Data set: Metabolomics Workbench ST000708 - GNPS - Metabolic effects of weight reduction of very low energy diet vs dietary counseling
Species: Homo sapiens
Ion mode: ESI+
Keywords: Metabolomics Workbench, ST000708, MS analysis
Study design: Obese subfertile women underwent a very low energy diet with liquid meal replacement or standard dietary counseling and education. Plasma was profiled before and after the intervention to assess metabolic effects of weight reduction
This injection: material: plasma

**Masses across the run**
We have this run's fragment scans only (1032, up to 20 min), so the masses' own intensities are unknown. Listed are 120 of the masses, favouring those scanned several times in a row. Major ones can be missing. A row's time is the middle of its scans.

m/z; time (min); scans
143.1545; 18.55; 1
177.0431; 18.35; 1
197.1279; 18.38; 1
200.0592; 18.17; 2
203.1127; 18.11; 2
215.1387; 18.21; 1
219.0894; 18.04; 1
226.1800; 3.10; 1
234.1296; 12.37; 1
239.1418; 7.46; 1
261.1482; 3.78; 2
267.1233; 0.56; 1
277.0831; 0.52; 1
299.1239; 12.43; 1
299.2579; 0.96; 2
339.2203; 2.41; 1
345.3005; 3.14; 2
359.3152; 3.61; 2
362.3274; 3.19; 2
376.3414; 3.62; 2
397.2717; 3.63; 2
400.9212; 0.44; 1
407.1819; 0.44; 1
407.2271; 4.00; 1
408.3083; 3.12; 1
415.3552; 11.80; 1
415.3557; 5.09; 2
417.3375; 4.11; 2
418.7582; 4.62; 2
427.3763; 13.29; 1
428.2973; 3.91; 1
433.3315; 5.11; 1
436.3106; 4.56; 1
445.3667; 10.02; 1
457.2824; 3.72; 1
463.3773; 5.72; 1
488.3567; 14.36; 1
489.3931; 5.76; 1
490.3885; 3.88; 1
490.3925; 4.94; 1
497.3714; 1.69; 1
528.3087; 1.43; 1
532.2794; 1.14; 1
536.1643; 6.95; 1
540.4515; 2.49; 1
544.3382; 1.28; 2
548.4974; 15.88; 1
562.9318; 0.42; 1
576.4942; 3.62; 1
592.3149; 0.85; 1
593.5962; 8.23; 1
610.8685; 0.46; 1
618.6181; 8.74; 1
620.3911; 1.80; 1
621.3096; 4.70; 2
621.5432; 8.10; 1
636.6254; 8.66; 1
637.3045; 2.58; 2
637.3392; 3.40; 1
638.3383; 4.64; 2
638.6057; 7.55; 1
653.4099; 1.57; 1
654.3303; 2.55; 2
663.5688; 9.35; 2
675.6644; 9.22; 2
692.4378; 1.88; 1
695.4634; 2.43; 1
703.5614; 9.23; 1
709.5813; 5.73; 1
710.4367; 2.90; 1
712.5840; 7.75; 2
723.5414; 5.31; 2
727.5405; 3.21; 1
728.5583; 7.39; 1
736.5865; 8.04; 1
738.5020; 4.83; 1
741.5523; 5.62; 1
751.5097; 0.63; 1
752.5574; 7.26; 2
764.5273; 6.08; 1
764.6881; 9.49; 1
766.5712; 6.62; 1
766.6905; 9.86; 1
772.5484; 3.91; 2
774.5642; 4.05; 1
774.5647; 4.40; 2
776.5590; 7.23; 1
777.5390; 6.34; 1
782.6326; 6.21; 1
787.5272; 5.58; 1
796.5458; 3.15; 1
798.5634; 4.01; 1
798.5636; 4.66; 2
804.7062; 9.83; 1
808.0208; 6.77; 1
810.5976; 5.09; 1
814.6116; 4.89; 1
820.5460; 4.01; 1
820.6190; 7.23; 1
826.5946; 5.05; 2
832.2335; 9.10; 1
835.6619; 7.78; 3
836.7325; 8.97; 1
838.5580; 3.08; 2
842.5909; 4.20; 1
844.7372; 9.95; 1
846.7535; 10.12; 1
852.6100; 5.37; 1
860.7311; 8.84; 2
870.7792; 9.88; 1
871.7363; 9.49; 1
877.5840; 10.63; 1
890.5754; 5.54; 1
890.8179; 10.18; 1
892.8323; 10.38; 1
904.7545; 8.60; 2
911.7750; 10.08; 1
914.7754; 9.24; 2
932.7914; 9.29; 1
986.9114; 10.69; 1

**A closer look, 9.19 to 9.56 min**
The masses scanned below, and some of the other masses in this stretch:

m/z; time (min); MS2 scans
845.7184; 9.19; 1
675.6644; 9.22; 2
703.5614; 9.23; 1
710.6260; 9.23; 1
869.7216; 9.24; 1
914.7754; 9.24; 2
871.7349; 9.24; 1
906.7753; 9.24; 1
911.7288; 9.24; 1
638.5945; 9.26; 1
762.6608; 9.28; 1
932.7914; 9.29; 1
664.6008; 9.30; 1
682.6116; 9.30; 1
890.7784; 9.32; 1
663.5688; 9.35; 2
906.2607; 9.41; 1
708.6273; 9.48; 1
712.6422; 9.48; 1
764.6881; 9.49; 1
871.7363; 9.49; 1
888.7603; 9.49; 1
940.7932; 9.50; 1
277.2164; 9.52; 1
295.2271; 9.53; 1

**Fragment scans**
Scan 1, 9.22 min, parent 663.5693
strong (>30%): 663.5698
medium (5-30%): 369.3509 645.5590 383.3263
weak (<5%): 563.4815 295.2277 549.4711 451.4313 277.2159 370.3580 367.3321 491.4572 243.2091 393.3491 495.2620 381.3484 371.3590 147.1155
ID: Ion C45H75O3+, likely [M+H]+ of C45H74O3; structure open. Class: Steroids and steroid derivatives.
Peaks:
243.2091 = C18H27+
277.2159 = C18H29O2+
295.2277 = C18H31O3+
369.3509 = C27H45+
393.3491 = C29H45+
451.4313 = C33H55+
563.4815 = C39H63O2+ (loss of C6H12O)
645.5590 = C45H73O2+ (loss of H2O)
663.5698 = C45H75O3+ precursor

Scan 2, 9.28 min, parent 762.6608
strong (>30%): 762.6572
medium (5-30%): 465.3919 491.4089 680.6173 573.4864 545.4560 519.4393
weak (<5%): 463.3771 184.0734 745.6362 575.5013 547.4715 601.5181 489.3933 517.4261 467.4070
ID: Composition C47H88NO6+; not identified further. Class: Glycerolipids.
Peaks:
463.3771 = C29H51O4+
465.3919 = C29H53O4+
467.4070 = C29H55O4+
489.3933 = C31H53O4+
491.4089 = C31H55O4+
517.4261 = C33H57O4+
519.4393 = C33H59O4+
545.4560 = C35H61O4+
547.4715 = C35H63O4+
573.4864 = C37H65O4+ (loss of C10H23NO2)
575.5013 = C37H67O4+ (loss of C10H21NO2)
601.5181 = C39H69O4+ (loss of C8H19NO2)
680.6173 = C42H82NO5+ (loss of C5H6O)
745.6362 = C47H85O6+ (loss of NH3)
762.6572 = C47H88NO6+ precursor

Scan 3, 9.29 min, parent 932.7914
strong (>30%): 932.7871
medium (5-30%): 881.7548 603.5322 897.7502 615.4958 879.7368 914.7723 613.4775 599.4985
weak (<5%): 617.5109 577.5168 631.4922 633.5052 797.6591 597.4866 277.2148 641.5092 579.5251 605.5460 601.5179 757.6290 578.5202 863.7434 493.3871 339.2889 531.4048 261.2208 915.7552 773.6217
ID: Composition C57H106NO8+; not identified further. Class: Glycerolipids.
Peaks:
261.2208 = C18H29O+
277.2148 = C18H29O2+
339.2889 = C21H39O3+
493.3871 = C30H53O5+
531.4048 = C33H55O5+
577.5168 = C37H69O4+
601.5179 = C39H69O4+
603.5322 = C39H71O4+
615.4958 = C39H67O5+
617.5109 = C39H69O5+
631.4922 = C39H67O6+
633.5052 = C39H69O6+
757.6290 = C48H85O6+ (loss of C9H21NO2)
897.7502 = C57H101O7+ (loss of H2O + NH3)
932.7871 = C57H106NO8+ precursor

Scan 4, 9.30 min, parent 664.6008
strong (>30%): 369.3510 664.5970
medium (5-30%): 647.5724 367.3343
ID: Lipid: CE 18:3 (C45H74O2, [M+NH4]+).
Peaks:
367.3343 = C27H43+
369.3510 = C27H45+
647.5724 = C45H75O2+ (loss of NH3)
664.5970 = C45H78NO2+ precursor

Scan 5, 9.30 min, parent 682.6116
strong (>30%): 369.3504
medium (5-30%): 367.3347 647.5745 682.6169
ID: [M+NH4]+ of CE 18:2;O, C45H76O3.
Peaks:
367.3347 = C27H43+
369.3504 = C27H45+
647.5745 = C45H75O2+ (loss of H2O + NH3)
682.6169 = C45H80NO3+ precursor

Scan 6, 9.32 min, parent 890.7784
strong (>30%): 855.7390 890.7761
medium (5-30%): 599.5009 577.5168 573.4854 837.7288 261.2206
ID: Ion C55H104NO7+, likely [M+NH4]+ of C55H100O7; structure open. Class: Glycerolipids.
Peaks:
261.2206 = C18H29O+
573.4854 = C37H65O4+
577.5168 = C37H69O4+
837.7288 = C55H97O5+ (loss of 2 H2O + NH3)
855.7390 = C55H99O6+ (loss of H2O + NH3)
890.7761 = C55H104NO7+ precursor

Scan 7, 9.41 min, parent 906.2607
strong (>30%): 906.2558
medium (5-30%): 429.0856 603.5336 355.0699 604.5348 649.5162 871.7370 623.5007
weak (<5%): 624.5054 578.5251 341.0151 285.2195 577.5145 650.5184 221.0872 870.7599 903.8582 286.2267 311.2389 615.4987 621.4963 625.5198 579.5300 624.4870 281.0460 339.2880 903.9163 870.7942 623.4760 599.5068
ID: Reads as siloxane background ion. This scan alone may not settle the call.

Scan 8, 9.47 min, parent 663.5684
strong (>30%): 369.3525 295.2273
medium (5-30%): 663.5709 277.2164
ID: Ion C45H75O3+, likely [M+H]+ of C45H74O3; structure open. Class: Steroids and steroid derivatives.
Structure candidates for C45H74O3 [M+H]+, most likely first:
CCCCCc1oc(CCCCCCC(=O)OC2CCC3(C)C(=CCC4C3CCC3(C)C(C(C)CCCC(C)C)CCC43)C2)c(C)c1C, p=14%
none of these, p=86%
Peaks:
277.2164 = C18H29O2+
295.2273 = C18H31O3+
369.3525 = C27H45+
663.5709 = C45H75O3+ precursor

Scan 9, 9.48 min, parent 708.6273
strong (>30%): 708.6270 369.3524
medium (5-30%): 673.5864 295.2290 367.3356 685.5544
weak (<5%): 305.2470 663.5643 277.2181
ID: Ion C47H82NO3+, likely [M+NH4]+ of C47H78O3; structure open. Class: Steroids and steroid derivatives.
Peaks:
277.2181 = C18H29O2+
295.2290 = C21H29N+•
305.2470 = C20H33O2+
367.3356 = C27H43+
369.3524 = C27H45+
708.6270 = C47H82NO3+ precursor

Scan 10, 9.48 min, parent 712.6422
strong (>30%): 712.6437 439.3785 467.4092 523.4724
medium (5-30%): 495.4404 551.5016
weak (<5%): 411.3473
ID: [M+NH4]+ of TG 40:0, C43H82O6 (rule-based lipid annotation). Only the total of carbons and double bonds is known.
Peaks:
411.3473 = C25H47O4+
439.3785 = C27H51O4+
467.4092 = C29H55O4+
495.4404 = C31H59O4+
523.4724 = C33H63O4+ (loss of C10H23NO2)
551.5016 = C35H67O4+ (loss of C8H19NO2)
712.6437 = C43H86NO6+ precursor

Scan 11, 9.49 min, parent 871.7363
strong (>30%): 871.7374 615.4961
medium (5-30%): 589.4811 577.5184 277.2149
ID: Best ion formula, uncertain: C55H99O7+.
Peaks:
277.2149 = C18H29O2+
577.5184 = C37H69O4+
589.4811 = C37H65O5+
615.4961 = C39H67O5+
871.7374 = C55H99O7+ precursor

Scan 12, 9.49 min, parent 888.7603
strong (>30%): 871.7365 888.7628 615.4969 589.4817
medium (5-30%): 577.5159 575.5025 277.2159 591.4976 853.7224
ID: Ion C55H102NO7+, likely [M+NH4]+ of C55H98O7; structure open. Class: Glycerolipids.
Peaks:
277.2159 = C18H29O2+
575.5025 = C37H67O4+
577.5159 = C37H69O4+
589.4817 = C37H65O5+
591.4976 = C37H67O5+
615.4969 = C39H67O5+
853.7224 = C55H97O6+ (loss of H2O + NH3)
871.7365 = C55H99O7+ (loss of NH3)
888.7628 = C55H102NO7+ precursor

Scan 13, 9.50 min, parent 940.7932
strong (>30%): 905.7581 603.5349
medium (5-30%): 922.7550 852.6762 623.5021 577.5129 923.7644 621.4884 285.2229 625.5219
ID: Best ion formula, uncertain: C59H106NO7+.
Peaks:
285.2229 = C20H29O+
603.5349 = C39H71O4+
623.5021 = C41H67O4+
625.5219 = C41H69O4+
905.7581 = C59H101O6+ (loss of H2O + NH3)
923.7644 = C59H103O7+ (loss of NH3)

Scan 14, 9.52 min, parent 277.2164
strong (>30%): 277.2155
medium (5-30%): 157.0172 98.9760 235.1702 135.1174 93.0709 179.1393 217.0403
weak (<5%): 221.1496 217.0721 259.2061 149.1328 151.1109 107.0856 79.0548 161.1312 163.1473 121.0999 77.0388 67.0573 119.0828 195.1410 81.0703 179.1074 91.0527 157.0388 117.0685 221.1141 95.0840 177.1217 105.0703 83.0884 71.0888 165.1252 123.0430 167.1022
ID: Composition C18H29O2+; not identified further. This ion alone may not settle the call.

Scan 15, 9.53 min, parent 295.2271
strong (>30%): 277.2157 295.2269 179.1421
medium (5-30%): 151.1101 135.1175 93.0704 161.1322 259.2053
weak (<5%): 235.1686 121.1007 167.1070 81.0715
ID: C18H30O3, seen as [M+H]+: FA 18:3;O. Belongs to fatty acid.
Peaks:
93.0704 = C7H9+
121.1007 = C9H13+ (loss of C9H18O3)
135.1175 = C10H15+ (loss of C8H16O3)
161.1322 = C12H17+ (loss of C6H14O3)
179.1421 = C12H19O+ (loss of C6H12O2)
235.1686 = C15H23O2+ (loss of C3H8O)
259.2053 = C18H27O+ (loss of 2 H2O)
277.2157 = C18H29O2+ (loss of H2O)
295.2269 = C18H31O3+ precursor

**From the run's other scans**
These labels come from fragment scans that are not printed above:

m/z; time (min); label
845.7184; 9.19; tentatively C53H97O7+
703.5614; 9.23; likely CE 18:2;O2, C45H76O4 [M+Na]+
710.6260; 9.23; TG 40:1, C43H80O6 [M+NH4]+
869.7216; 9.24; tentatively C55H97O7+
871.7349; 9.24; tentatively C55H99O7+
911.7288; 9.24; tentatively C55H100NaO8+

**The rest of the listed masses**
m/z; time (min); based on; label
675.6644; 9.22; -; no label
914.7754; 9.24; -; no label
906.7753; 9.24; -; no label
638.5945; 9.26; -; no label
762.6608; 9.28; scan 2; C47H88NO6+
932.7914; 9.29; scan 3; C57H106NO8+
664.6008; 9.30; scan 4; CE 18:3, C45H74O2 [M+NH4]+
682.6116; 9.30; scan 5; CE 18:2;O, C45H76O3 [M+NH4]+
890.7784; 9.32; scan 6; probably C55H100O7 [M+NH4]+
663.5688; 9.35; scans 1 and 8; probably C45H74O3 [M+H]+
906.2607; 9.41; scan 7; probably a siloxane background ion
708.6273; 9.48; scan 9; probably C47H78O3 [M+NH4]+
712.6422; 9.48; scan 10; TG 40:0, C43H82O6 [M+NH4]+
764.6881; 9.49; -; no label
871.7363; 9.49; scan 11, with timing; probably [M+H]+ of the molecule that gives 888.7603 (C55H98O7)
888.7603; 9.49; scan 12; probably C55H98O7 [M+NH4]+
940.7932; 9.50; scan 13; tentatively C59H106NO7+
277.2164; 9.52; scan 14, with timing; probably [M+H-H2O]+ of the molecule that gives 295.2271 (putatively FA 18:3;O)
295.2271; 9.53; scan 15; putatively FA 18:3;O, C18H30O3 [M+H]+

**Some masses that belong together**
- At 9.49 min, 2 masses probably come from one molecule, C55H98O7: 888.7603 [M+NH4]+ and 871.7363 [M+H]+.
- At 9.53 min, 2 masses probably come from one molecule, putatively FA 18:3;O (C18H30O3): 295.2271 [M+H]+ and 277.2164 [M+H-H2O]+.